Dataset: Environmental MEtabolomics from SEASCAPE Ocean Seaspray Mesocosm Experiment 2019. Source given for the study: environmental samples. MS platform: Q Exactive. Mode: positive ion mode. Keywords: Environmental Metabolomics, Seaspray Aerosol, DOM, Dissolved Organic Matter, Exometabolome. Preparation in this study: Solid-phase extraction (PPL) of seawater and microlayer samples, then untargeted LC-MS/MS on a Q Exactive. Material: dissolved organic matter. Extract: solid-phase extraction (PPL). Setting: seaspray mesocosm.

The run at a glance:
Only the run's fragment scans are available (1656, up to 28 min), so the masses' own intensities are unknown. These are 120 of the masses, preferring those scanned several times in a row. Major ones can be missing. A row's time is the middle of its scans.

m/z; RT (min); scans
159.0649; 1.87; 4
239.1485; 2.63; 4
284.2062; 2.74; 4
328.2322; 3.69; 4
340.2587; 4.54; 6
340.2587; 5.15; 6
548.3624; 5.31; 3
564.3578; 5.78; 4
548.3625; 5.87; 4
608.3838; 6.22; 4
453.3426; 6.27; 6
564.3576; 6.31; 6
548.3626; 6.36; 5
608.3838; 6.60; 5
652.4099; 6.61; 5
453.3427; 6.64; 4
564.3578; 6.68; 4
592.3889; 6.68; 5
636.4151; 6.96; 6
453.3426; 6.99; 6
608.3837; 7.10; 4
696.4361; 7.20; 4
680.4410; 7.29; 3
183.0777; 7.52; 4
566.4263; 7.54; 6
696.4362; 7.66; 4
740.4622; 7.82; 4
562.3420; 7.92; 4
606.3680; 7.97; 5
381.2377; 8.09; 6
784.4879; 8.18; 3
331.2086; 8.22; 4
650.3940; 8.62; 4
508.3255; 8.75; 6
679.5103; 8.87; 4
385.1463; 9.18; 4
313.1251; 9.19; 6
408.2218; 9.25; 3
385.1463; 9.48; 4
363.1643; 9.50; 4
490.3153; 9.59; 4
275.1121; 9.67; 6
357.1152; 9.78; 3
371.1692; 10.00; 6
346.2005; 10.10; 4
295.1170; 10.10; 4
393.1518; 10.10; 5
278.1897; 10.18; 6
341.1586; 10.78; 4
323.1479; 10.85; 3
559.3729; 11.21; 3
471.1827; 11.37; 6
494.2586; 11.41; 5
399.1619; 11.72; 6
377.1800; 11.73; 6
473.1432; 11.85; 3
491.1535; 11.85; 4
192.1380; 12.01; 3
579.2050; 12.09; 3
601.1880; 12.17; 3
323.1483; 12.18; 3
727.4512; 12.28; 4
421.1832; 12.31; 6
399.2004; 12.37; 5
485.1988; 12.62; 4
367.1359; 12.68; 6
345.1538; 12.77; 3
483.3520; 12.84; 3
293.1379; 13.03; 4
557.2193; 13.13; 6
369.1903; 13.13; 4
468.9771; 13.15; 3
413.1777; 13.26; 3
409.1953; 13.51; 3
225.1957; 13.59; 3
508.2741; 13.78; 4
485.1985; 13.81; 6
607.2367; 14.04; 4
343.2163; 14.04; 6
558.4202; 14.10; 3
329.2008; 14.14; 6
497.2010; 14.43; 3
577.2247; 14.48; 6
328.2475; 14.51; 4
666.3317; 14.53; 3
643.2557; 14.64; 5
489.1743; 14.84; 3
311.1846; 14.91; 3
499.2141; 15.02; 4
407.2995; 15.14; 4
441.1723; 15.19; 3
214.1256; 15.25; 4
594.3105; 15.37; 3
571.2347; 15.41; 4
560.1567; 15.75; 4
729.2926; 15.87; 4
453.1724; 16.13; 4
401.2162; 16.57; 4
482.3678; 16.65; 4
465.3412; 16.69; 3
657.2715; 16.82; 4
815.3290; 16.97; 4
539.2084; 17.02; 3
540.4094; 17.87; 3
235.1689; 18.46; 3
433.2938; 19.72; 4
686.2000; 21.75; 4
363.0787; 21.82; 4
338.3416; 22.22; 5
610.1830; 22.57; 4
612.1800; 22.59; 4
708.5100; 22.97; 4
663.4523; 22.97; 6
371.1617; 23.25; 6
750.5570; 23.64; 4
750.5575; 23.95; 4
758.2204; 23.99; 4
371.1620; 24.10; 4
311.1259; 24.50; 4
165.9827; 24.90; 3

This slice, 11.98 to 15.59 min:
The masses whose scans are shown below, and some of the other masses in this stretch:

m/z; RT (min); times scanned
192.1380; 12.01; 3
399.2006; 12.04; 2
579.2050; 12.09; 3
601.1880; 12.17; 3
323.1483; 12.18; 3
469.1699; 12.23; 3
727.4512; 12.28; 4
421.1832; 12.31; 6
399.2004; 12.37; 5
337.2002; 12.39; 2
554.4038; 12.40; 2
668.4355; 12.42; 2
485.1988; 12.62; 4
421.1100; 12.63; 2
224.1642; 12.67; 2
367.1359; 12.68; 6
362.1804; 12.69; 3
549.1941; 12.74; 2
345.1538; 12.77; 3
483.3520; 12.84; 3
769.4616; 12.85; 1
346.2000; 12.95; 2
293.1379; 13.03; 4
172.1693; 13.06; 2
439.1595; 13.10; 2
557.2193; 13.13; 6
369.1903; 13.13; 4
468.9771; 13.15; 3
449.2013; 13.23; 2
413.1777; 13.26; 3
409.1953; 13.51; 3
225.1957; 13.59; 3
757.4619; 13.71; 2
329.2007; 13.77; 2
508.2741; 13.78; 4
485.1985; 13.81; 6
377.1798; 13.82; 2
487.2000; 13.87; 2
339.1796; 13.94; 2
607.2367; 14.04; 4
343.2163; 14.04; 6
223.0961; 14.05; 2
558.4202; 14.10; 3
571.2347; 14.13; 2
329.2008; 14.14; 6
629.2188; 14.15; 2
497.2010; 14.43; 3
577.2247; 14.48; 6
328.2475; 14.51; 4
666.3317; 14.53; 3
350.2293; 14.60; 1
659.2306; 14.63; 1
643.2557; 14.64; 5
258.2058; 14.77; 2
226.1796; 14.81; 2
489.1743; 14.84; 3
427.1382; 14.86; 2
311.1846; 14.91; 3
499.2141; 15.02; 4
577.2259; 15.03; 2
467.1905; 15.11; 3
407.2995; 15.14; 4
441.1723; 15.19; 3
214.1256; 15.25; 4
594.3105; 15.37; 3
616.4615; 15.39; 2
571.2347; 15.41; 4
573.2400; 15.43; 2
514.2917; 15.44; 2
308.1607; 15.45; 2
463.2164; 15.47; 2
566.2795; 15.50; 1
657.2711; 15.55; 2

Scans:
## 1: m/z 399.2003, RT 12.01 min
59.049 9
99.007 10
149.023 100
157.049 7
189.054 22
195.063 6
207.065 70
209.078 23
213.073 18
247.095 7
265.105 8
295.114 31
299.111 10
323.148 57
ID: C20H31O8+; most likely C20H30O8 as [M+H]+. No structure assigned. Class: Benzene and substituted derivatives.
Peak formulas, by exact mass: m/z 59.049 C3H7O+; m/z 99.007 C4H3O3+; m/z 149.023 C8H5O3+; m/z 157.049 C7H9O4+; m/z 189.054 C11H9O3+; m/z 207.065 C11H11O4+ loss of C9H20O4; m/z 323.148 C17H23O6+ loss of C3H8O2
Chance of each structure for C20H30O8 [M+H]+: bis[2-(2-hydroxypropoxy)propyl] benzene-1,4-dicarboxylate, CC(O)COC(C)COC(=O)c1ccc(C(=O)OCC(C)OCC(C)O)cc1: 20%; CC(O)COCC(C)OC(=O)c1ccc(C(=O)OC(C)COCC(C)O)cc1: 8%; bis[3-(3-hydroxypropoxy)propyl] benzene-1,4-dicarboxylate, O=C(OCCCOCCCO)c1ccc(C(=O)OCCCOCCCO)cc1: 6%; bis[3-(3-hydroxypropoxy)propyl] benzene-1,3-dicarboxylate, O=C(OCCCOCCCO)c1cccc(C(=O)OCCCOCCCO)c1: 5%; other: 61%

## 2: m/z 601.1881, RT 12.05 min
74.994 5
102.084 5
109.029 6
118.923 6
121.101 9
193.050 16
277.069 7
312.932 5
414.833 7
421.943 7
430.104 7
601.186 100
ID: Best ion formula, uncertain: C28H34NaO13+.
Peak formulas, by exact mass: m/z 109.029 C6H5O2+; m/z 121.101 C9H13+; m/z 193.050 C10H9O4+; m/z 277.069 C14H13O6+; m/z 430.104 C25H18O7+•; m/z 601.186 C28H34NaO13+ precursor

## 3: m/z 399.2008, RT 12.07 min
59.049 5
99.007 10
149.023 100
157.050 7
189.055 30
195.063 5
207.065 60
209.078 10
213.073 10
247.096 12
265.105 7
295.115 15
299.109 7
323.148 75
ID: C20H31O8+; most likely C20H30O8 as [M+H]+. No structure assigned. Class: Benzene and substituted derivatives.
Peak formulas, by exact mass: m/z 59.049 C3H7O+; m/z 99.007 C4H3O3+; m/z 149.023 C8H5O3+; m/z 157.050 C7H9O4+; m/z 189.055 C11H9O3+; m/z 207.065 C11H11O4+ loss of C9H20O4; m/z 323.148 C17H23O6+ loss of C3H8O2
Chance of each structure for C20H30O8 [M+H]+: bis[2-(2-hydroxypropoxy)propyl] benzene-1,4-dicarboxylate, CC(O)COC(C)COC(=O)c1ccc(C(=O)OCC(C)OCC(C)O)cc1: 20%; CC(O)COCC(C)OC(=O)c1ccc(C(=O)OC(C)COCC(C)O)cc1: 8%; bis[3-(3-hydroxypropoxy)propyl] benzene-1,4-dicarboxylate, O=C(OCCCOCCCO)c1ccc(C(=O)OCCCOCCCO)cc1: 6%; bis[3-(3-hydroxypropoxy)propyl] benzene-1,3-dicarboxylate, O=C(OCCCOCCCO)c1cccc(C(=O)OCCCOCCCO)c1: 5%; other: 61%

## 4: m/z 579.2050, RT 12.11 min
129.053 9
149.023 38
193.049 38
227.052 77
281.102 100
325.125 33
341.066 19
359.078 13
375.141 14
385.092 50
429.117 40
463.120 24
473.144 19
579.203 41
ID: Best ion formula, uncertain: C26H36NaO13+. A better scan would help confirm this.
Peak formulas, by exact mass: m/z 129.053 C4H10NaO3+; m/z 149.023 C8H5O3+; m/z 193.049 C10H9O4+; m/z 227.052 C8H12NaO6+; m/z 281.102 C14H17O6+; m/z 325.125 C14H22NaO7+; m/z 359.078 C9H20NaO13+; m/z 375.141 C18H24NaO7+; m/z 463.120 C20H24NaO11+ loss of C6H12O2; m/z 473.144 C24H25O10+; m/z 579.203 C26H36NaO13+ precursor

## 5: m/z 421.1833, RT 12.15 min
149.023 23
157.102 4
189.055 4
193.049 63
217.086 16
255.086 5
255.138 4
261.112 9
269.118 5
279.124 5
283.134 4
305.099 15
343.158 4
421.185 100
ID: No annotation.

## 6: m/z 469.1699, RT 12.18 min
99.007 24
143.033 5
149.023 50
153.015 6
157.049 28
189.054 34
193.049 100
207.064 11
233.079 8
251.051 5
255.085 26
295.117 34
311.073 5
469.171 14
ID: C22H29O11+; most likely C22H28O11 as [M+H]+. No structure assigned.
Peak formulas, by exact mass: m/z 99.007 C4H3O3+; m/z 143.033 C6H7O4+; m/z 149.023 C8H5O3+; m/z 157.049 C7H9O4+; m/z 189.054 C11H9O3+; m/z 193.049 C10H9O4+; m/z 207.064 C11H11O4+; m/z 233.079 C13H13O4+; m/z 255.085 C12H15O6+; m/z 295.117 C15H19O6+ loss of C7H10O5; m/z 469.171 C22H29O11+ precursor

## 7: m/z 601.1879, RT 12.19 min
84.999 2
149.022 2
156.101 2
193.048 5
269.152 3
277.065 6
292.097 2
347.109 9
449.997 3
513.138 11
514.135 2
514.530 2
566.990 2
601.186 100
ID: C28H34NaO13+; most likely C28H34O13 as [M+Na]+. No structure assigned. A better scan would help confirm this.
Peak formulas, by exact mass: m/z 149.022 C8H5O3+; m/z 193.048 C8H10NaO4+; m/z 269.152 C18H21O2+; m/z 347.109 C16H20NaO7+; m/z 513.138 C26H25O11+; m/z 601.186 C28H34NaO13+ precursor
Chance of each structure for C28H34O13 [M+Na]+: O=C(OCCOCCO)c1ccccc1C(=O)OCCOCCOC(=O)c1ccccc1C(=O)OCCOCCO: 15%; O=C(OCCOCCO)c1ccc(C(=O)OCCOCCOC(=O)c2ccc(C(=O)OCCOCCO)cc2)cc1 (in silico): 10%; other: 75%

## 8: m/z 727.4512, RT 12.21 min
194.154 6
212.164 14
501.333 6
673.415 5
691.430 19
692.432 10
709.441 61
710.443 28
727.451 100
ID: C41H63N2O9+; most likely C41H62N2O9 as [M+H]+. No structure assigned.
Peak formulas, by exact mass: m/z 194.154 C12H20NO+; m/z 212.164 C12H22NO2+; m/z 501.333 C29H45N2O5+; m/z 691.430 C41H59N2O7+ loss of 2 H2O; m/z 709.441 C41H61N2O8+ loss of H2O; m/z 727.451 C41H63N2O9+ precursor

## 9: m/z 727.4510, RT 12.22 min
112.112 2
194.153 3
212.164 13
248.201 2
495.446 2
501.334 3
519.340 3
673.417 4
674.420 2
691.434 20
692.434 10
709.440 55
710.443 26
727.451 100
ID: C41H63N2O9+; most likely C41H62N2O9 as [M+H]+. No structure assigned.
Peak formulas, by exact mass: m/z 194.153 C12H20NO+; m/z 212.164 C12H22NO2+; m/z 501.334 C34H45O3+; m/z 519.340 C29H47N2O6+; m/z 709.440 C41H61N2O8+ loss of H2O; m/z 727.451 C41H63N2O9+ precursor

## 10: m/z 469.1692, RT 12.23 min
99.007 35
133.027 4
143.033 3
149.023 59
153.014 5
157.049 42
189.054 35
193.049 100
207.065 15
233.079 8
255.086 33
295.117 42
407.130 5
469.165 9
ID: C22H29O11+; most likely C22H28O11 as [M+H]+. No structure assigned.
Peak formulas, by exact mass: m/z 99.007 C4H3O3+; m/z 149.023 C8H5O3+; m/z 157.049 C7H9O4+; m/z 189.054 C11H9O3+; m/z 193.049 C10H9O4+; m/z 207.065 C11H11O4+; m/z 233.079 C13H13O4+; m/z 255.086 C12H15O6+; m/z 295.117 C15H19O6+ loss of C7H10O5; m/z 469.165 C22H29O11+ precursor

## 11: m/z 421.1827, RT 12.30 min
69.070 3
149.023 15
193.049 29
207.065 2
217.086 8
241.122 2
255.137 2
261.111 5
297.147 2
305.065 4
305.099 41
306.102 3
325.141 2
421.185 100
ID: Low-mass fragments fit 69.070 C5H9+. Formula candidates: C20H30NaO8+ 0.35.

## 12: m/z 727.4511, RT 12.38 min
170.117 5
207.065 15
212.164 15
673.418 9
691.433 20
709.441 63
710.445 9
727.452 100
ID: C41H63N2O9+; most likely C41H62N2O9 as [M+H]+. No structure assigned.
Peak formulas, by exact mass: m/z 170.117 C9H16NO2+; m/z 207.065 C11H11O4+; m/z 212.164 C12H22NO2+; m/z 673.418 C41H57N2O6+ loss of 3 H2O; m/z 709.441 C41H61N2O8+ loss of H2O; m/z 727.452 C41H63N2O9+ precursor

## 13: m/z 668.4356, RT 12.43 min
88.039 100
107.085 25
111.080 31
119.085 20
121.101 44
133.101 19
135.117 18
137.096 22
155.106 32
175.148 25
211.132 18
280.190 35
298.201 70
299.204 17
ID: Best ion formula, uncertain: C36H62NO10+.
Peak formulas, by exact mass: m/z 88.039 C3H6NO2+; m/z 107.085 C8H11+; m/z 111.080 C7H11O+; m/z 119.085 C9H11+; m/z 121.101 C9H13+; m/z 133.101 C10H13+; m/z 135.117 C10H15+; m/z 137.096 C9H13O+; m/z 155.106 C9H15O2+; m/z 175.148 C13H19+; m/z 211.132 C12H19O3+; m/z 280.190 C16H26NO3+; m/z 298.201 C16H28NO4+

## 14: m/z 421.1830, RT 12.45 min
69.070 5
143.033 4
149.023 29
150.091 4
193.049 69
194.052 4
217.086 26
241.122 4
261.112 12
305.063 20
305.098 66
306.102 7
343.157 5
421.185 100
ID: Low-mass fragments fit 150.091 C9H12NO+, 143.033 C6H7O4+, 69.070 C5H9+.

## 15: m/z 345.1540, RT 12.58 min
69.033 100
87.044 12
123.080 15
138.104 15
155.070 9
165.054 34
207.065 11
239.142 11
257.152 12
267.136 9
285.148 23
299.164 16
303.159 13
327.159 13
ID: [M+H]+ of C16H24O8; best candidate, uncertain: CC1CC(=O)OC(C)CC(=O)OC(C)CC(=O)OC(C)CC(=O)O1. This ion alone may not settle the call.
Peak formulas, by exact mass: m/z 69.033 C4H5O+; m/z 87.044 C4H7O2+; m/z 123.080 C8H11O+; m/z 155.070 C8H11O3+ loss of C8H14O5; m/z 165.054 C9H9O3+ loss of C7H16O5

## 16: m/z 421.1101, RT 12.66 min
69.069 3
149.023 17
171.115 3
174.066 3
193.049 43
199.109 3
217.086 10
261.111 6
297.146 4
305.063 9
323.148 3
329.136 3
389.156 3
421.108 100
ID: C18H22NaO10+; most likely C18H22O10 as [M+Na]+. No structure assigned. This ion alone may not settle the call.
Peak formulas, by exact mass: m/z 69.069 C5H9+; m/z 149.023 C8H5O3+; m/z 193.049 C10H9O4+; m/z 199.109 C12H16NaO+; m/z 217.086 C13H13O3+; m/z 261.111 C15H17O4+ loss of C3H5NaO6; m/z 305.063 C13H14NaO7+ loss of C5H8O3; m/z 421.108 C18H22NaO10+ precursor

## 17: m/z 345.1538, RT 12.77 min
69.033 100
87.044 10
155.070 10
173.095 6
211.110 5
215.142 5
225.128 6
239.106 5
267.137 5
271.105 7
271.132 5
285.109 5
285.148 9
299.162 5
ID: [M+H]+ of C16H24O8; best candidate, uncertain: CC1CC(=O)OC(C)CC(=O)OC(C)CC(=O)OC(C)CC(=O)O1. This ion alone may not settle the call.
Peak formulas, by exact mass: m/z 69.033 C4H5O+; m/z 87.044 C4H7O2+; m/z 155.070 C8H11O3+ loss of C8H14O5; m/z 173.095 C12H13O+; m/z 215.142 C15H19O+

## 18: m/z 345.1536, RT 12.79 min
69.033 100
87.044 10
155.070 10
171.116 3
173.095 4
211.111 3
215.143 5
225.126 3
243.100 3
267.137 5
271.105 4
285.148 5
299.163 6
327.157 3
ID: [M+H]+ of C16H24O8; best candidate, uncertain: CC1CC(=O)OC(C)CC(=O)OC(C)CC(=O)OC(C)CC(=O)O1. This ion alone may not settle the call.
Peak formulas, by exact mass: m/z 69.033 C4H5O+; m/z 87.044 C4H7O2+; m/z 155.070 C8H11O3+ loss of C8H14O5; m/z 215.143 C15H19O+

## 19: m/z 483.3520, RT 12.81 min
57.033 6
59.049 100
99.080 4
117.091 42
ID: Likely PPG (8), CC(O)COC(C)COC(C)COC(C)COC(C)COC(C)COC(C)COC(C)CO (C24H50O9, [M+H]+). Class: Organooxygen compounds.
Peak formulas, by exact mass: m/z 57.033 C3H5O+; m/z 59.049 C3H7O+; m/z 99.080 C6H11O+; m/z 117.091 C6H13O2+
Chance of each structure for C24H50O9 [M+H]+: PPG (8), CC(O)COC(C)COC(C)COC(C)COC(C)COC(C)COC(C)COC(C)CO: 87%; other: 13%

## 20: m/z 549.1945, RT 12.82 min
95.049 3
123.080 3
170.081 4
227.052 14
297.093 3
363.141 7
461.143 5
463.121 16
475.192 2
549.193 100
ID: Composition C25H34NaO12+; not identified further. A better scan would help confirm this.
Peak formulas, by exact mass: m/z 95.049 C6H7O+; m/z 123.080 C8H11O+; m/z 227.052 C8H12NaO6+; m/z 297.093 C12H18NaO7+; m/z 363.141 C17H24NaO7+ loss of C8H10O5; m/z 461.143 C23H25O10+; m/z 475.192 C23H32NaO9+ loss of C2H2O3; m/z 549.193 C25H34NaO12+ precursor

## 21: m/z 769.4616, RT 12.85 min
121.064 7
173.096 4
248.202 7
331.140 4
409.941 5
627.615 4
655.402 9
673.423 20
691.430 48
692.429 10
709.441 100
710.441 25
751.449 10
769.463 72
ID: Precursor loses C2H4O2 to 709.441. Low-mass fragments fit 121.064 C8H9O+.

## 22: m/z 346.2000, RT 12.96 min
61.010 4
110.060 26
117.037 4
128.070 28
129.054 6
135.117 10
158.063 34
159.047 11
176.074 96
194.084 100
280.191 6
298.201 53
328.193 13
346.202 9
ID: Low-mass fragments fit 135.117 C10H15+, 129.054 C6H9O3+, 128.070 C6H10NO2+, 110.060 C6H8NO+.

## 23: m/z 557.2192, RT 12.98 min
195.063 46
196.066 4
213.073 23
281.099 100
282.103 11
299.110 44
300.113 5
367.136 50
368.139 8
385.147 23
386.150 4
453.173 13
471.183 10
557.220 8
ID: Likely CC(O)CC(=O)OC(C)CC(=O)OC(C)CC(=O)OC(C)CC(=O)OC(C)CC(=O)OC(C)CC(=O)O (C24H38O13, [M+Na]+). Class: Carboxylic acids and derivatives.
Peak formulas, by exact mass: m/z 195.063 C8H12NaO4+; m/z 213.073 C8H14NaO5+; m/z 281.099 C12H18NaO6+; m/z 299.110 C12H20NaO7+; m/z 367.136 C16H24NaO8+ loss of C8H14O5; m/z 385.147 C16H26NaO9+ loss of C8H12O4; m/z 471.183 C20H32NaO11+ loss of C4H6O2; m/z 557.220 C24H38NaO13+ precursor
Chance of each structure for C24H38O13 [M+Na]+: CC(O)CC(=O)OC(C)CC(=O)OC(C)CC(=O)OC(C)CC(=O)OC(C)CC(=O)OC(C)CC(=O)O: 79%; other: 21%

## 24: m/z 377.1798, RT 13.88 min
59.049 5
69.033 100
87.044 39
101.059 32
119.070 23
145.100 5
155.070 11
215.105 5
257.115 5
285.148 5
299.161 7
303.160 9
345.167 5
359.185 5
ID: C17H29O9+; most likely C17H28O9 as [M+H]+. No structure assigned.
Peak formulas, by exact mass: m/z 59.049 C3H7O+; m/z 69.033 C4H5O+; m/z 87.044 C4H7O2+; m/z 101.059 C5H9O2+; m/z 119.070 C5H11O3+; m/z 155.070 C8H11O3+
Chance of each structure for C17H28O9 [M+H]+: COC(=O)CC(C)OC(=O)CC(C)OC(=O)CC(C)OC(=O)CC(C)O (in silico): 13%; other: 87%

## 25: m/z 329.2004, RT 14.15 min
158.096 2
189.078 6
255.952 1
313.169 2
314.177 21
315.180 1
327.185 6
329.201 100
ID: Best ion formula, uncertain: C23H25N2+.
Peak formulas, by exact mass: m/z 158.096 C11H12N+ loss of C12H13N; m/z 313.169 C22H21N2+ loss of CH4; m/z 314.177 C22H22N2+•; m/z 329.201 C23H25N2+ precursor

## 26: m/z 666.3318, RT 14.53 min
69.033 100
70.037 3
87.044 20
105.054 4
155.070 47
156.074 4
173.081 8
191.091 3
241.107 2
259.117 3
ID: C30H52NO15+; most likely C30H48O15 as [M+NH4]+. No structure assigned. Class: Carboxylic acids and derivatives.
Peak formulas, by exact mass: m/z 69.033 C4H5O+; m/z 87.044 C4H7O2+; m/z 155.070 C8H11O3+; m/z 173.081 C8H13O4+
Chance of each structure for C30H48O15 [M+NH4]+: CCOC(=O)CC(C)OC(=O)CC(C)OC(=O)CC(C)OC(=O)CC(C)OC(=O)CC(C)OC(=O)CC(C)OC(=O)CC(C)O (in silico): 17%; other: 83%

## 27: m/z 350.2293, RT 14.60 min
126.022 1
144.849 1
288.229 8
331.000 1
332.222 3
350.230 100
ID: Composition C18H33NNaO4+; not identified further.
Peak formulas, by exact mass: m/z 288.229 C17H31NNaO+ loss of CH2O3; m/z 350.230 C18H33NNaO4+ precursor

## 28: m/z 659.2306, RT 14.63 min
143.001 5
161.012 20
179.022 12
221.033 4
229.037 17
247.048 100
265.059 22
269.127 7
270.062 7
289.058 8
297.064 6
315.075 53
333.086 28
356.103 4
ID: Composition C28H44KO15+; not identified further. This ion alone may not settle the call.

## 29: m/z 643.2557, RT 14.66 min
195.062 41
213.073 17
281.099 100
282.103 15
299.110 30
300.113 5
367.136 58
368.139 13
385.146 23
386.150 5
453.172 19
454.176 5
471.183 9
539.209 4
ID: Likely CC(O)CC(=O)OC(C)CC(=O)OC(C)CC(=O)OC(C)CC(=O)OC(C)CC(=O)OC(C)CC(=O)OC(C)CC(=O)O (C28H44O15, [M+Na]+). Class: Carboxylic acids and derivatives.
Peak formulas, by exact mass: m/z 195.062 C8H12NaO4+; m/z 213.073 C8H14NaO5+; m/z 281.099 C12H18NaO6+; m/z 299.110 C12H20NaO7+; m/z 367.136 C16H24NaO8+; m/z 385.146 C16H26NaO9+; m/z 453.172 C20H30NaO10+ loss of C8H14O5; m/z 471.183 C20H32NaO11+ loss of C8H12O4; m/z 539.209 C24H36NaO12+ loss of C4H8O3
Chance of each structure for C28H44O15 [M+Na]+: CC(O)CC(=O)OC(C)CC(=O)OC(C)CC(=O)OC(C)CC(=O)OC(C)CC(=O)OC(C)CC(=O)OC(C)CC(=O)O: 80%; other: 20%

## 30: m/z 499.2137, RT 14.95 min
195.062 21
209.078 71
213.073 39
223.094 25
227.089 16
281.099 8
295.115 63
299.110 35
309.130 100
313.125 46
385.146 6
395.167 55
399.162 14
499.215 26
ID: C22H36NaO11+; most likely C22H36O11 as [M+Na]+. No structure assigned.
Peak formulas, by exact mass: m/z 195.062 C8H12NaO4+; m/z 209.078 C9H14NaO4+; m/z 213.073 C8H14NaO5+; m/z 223.094 C10H16NaO4+; m/z 227.089 C9H16NaO5+; m/z 281.099 C12H18NaO6+; m/z 295.115 C13H20NaO6+; m/z 299.110 C12H20NaO7+; m/z 309.130 C14H22NaO6+ loss of C8H14O5; m/z 313.125 C13H22NaO7+ loss of C9H14O4; m/z 385.146 C16H26NaO9+ loss of C6H10O2; m/z 395.167 C18H28NaO8+ loss of C4H8O3; m/z 399.162 C17H28NaO9+ loss of C5H8O2; m/z 499.215 C22H36NaO11+ precursor

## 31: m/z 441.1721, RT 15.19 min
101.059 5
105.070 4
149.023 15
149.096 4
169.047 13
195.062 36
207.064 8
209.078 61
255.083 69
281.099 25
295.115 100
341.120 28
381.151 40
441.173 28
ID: C19H30NaO10+; most likely C19H30O10 as [M+Na]+. No structure assigned. Class: Carboxylic acids and derivatives.
Peak formulas, by exact mass: m/z 101.059 C5H9O2+; m/z 149.023 C8H5O3+; m/z 149.096 C10H13O+; m/z 169.047 C6H10NaO4+; m/z 195.062 C8H12NaO4+; m/z 207.064 C11H11O4+; m/z 209.078 C9H14NaO4+; m/z 255.083 C10H16NaO6+ loss of C9H14O4; m/z 281.099 C12H18NaO6+ loss of C7H12O4; m/z 295.115 C13H20NaO6+ loss of C6H10O4; m/z 341.120 C14H22NaO8+ loss of C5H8O2; m/z 381.151 C17H26NaO8+ loss of C2H4O2; m/z 441.173 C19H30NaO10+ precursor

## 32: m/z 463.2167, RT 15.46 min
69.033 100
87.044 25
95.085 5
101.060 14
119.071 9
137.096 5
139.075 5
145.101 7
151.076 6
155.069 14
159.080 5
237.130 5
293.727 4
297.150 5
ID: C21H35O11+; most likely C21H34O11 as [M+H]+. No structure assigned. Class: Carboxylic acids and derivatives.
Peak formulas, by exact mass: m/z 69.033 C4H5O+; m/z 87.044 C4H7O2+; m/z 95.085 C7H11+; m/z 101.060 C5H9O2+; m/z 119.071 C5H11O3+; m/z 137.096 C9H13O+; m/z 139.075 C8H11O2+; m/z 145.101 C11H13+; m/z 151.076 C9H11O2+; m/z 155.069 C8H11O3+; m/z 159.080 C11H11O+
Chance of each structure for C21H34O11 [M+H]+: COC(=O)CC(C)OC(=O)CC(C)OC(=O)CC(C)OC(=O)CC(C)OC(=O)CC(C)O (in silico): 19%; other: 81%

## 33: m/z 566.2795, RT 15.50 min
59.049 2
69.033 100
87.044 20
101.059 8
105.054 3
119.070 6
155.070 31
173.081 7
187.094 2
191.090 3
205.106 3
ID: C25H44NO13+; most likely C25H40O13 as [M+NH4]+. No structure assigned. Class: Carboxylic acids and derivatives.
Peak formulas, by exact mass: m/z 69.033 C4H5O+; m/z 87.044 C4H7O2+; m/z 101.059 C5H9O2+; m/z 119.070 C5H11O3+; m/z 155.070 C8H11O3+; m/z 173.081 C8H13O4+
Chance of each structure for C25H40O13 [M+NH4]+: COC(=O)CC(C)OC(=O)CC(C)OC(=O)CC(C)OC(=O)CC(C)OC(=O)CC(C)OC(=O)CC(C)O (in silico): 20%; other: 80%

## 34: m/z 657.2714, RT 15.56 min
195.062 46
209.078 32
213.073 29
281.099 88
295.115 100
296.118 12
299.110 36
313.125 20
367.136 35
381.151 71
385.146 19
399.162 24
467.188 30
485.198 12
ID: C29H46NaO15+; most likely C29H46O15 as [M+Na]+. No structure assigned. Class: Carboxylic acids and derivatives.
Peak formulas, by exact mass: m/z 195.062 C8H12NaO4+; m/z 209.078 C9H14NaO4+; m/z 213.073 C8H14NaO5+; m/z 281.099 C12H18NaO6+; m/z 295.115 C13H20NaO6+; m/z 299.110 C12H20NaO7+; m/z 313.125 C13H22NaO7+; m/z 367.136 C16H24NaO8+; m/z 381.151 C17H26NaO8+; m/z 385.146 C16H26NaO9+; m/z 399.162 C17H28NaO9+; m/z 467.188 C21H32NaO10+ loss of C8H14O5; m/z 485.198 C21H34NaO11+ loss of C8H12O4
Chance of each structure for C29H46O15 [M+Na]+: COC(=O)CC(C)OC(=O)CC(C)OC(=O)CC(C)OC(=O)CC(C)OC(=O)CC(C)OC(=O)CC(C)OC(=O)CC(C)O (in silico): 18%; other: 82%

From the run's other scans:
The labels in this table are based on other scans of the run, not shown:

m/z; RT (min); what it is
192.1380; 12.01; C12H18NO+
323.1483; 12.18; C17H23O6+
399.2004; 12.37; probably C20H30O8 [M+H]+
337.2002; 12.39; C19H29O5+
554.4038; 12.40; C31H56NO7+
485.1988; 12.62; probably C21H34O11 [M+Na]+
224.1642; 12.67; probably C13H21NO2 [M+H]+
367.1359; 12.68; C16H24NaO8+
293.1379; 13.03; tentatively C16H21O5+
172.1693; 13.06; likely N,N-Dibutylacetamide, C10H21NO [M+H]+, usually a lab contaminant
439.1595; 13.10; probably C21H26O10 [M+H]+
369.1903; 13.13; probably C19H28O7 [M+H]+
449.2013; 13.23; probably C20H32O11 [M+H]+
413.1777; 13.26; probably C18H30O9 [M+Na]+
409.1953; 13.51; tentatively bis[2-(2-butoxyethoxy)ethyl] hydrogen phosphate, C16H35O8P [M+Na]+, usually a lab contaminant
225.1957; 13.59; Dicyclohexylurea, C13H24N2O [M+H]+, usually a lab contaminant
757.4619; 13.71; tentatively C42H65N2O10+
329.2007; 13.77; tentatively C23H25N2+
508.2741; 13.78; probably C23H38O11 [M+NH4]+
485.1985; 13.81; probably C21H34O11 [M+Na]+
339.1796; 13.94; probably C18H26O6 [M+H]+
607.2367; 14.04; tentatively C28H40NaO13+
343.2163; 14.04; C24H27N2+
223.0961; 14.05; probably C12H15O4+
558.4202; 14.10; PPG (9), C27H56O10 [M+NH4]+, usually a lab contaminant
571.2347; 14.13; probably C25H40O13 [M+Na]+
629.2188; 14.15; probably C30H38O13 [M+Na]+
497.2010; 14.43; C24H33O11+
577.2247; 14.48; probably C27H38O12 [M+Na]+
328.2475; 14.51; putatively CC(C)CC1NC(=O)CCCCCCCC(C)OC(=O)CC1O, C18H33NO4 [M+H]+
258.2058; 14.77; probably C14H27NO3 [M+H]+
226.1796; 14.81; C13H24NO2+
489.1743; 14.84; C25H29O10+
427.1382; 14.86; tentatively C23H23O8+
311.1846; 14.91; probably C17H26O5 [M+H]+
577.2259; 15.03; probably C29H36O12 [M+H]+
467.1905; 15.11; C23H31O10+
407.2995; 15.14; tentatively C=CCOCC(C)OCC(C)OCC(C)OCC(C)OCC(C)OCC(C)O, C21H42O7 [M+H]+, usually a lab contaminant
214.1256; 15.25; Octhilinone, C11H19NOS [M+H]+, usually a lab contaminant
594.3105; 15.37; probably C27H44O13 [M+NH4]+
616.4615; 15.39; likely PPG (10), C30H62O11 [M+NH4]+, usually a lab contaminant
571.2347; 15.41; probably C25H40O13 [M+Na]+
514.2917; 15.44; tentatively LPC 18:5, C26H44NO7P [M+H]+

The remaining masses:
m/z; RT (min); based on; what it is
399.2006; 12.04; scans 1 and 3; probably C20H30O8 [M+H]+
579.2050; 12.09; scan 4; tentatively C26H36NaO13+
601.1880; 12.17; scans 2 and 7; probably C28H34O13 [M+Na]+
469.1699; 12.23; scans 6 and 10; probably C22H28O11 [M+H]+
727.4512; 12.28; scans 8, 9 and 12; probably C41H62N2O9 [M+H]+
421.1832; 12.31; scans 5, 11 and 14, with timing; probably [M+Na]+ of the molecule that gives 399.2004 (C20H30O8)
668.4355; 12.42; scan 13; tentatively C36H62NO10+
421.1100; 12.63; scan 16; probably C18H22O10 [M+Na]+
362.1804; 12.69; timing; probably [M+NH4]+ of the molecule that gives 345.1538 (tentatively CC1CC(=O)OC(C)CC(=O)OC(C)CC(=O)OC(C)CC(=O)O1)
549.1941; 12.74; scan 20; probably C25H34NaO12+
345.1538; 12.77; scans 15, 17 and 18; tentatively CC1CC(=O)OC(C)CC(=O)OC(C)CC(=O)OC(C)CC(=O)O1, C16H24O8 [M+H]+
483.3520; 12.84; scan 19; likely PPG (8), C24H50O9 [M+H]+, usually a lab contaminant
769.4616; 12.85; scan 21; unknown
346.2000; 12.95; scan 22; unknown
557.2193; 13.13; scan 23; likely CC(O)CC(=O)OC(C)CC(=O)OC(C)CC(=O)OC(C)CC(=O)OC(C)CC(=O)OC(C)CC(=O)O, C24H38O13 [M+Na]+, usually a lab contaminant
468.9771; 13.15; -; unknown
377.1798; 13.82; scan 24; probably C17H28O9 [M+H]+
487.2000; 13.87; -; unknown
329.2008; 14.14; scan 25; tentatively C23H25N2+
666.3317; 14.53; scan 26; probably C30H48O15 [M+NH4]+
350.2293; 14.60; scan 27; C18H33NNaO4+
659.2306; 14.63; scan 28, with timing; probably [M+K]+ of the molecule that gives 643.2557 (C28H44O15), usually a lab contaminant
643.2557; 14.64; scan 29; likely CC(O)CC(=O)OC(C)CC(=O)OC(C)CC(=O)OC(C)CC(=O)OC(C)CC(=O)OC(C)CC(=O)OC(C)CC(=O)O, C28H44O15 [M+Na]+, usually a lab contaminant
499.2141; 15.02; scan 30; probably C22H36O11 [M+Na]+
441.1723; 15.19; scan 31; probably C19H30O10 [M+Na]+
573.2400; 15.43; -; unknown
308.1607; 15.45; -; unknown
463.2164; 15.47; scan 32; probably C21H34O11 [M+H]+
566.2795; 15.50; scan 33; probably C25H40O13 [M+NH4]+
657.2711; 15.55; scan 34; probably C29H46O15 [M+Na]+

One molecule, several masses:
- At 12.37 min, 2 masses probably come from one molecule, C20H30O8: 399.2004 [M+H]+ and 421.1832 [M+Na]+.
- At 12.77 min, 2 masses probably come from one molecule, tentatively CC1CC(=O)OC(C)CC(=O)OC(C)CC(=O)OC(C)CC(=O)O1 (C16H24O8): 345.1538 [M+H]+ and 362.1804 [M+NH4]+.
- At 14.64 min, 2 masses probably come from one molecule, likely CC(O)CC(=O)OC(C)CC(=O)OC(C)CC(=O)OC(C)CC(=O)OC(C)CC(=O)OC(C)CC(=O)OC(C)CC(=O)O (C28H44O15), usually a lab contaminant: 643.2557 [M+Na]+ and 659.2306 [M+K]+.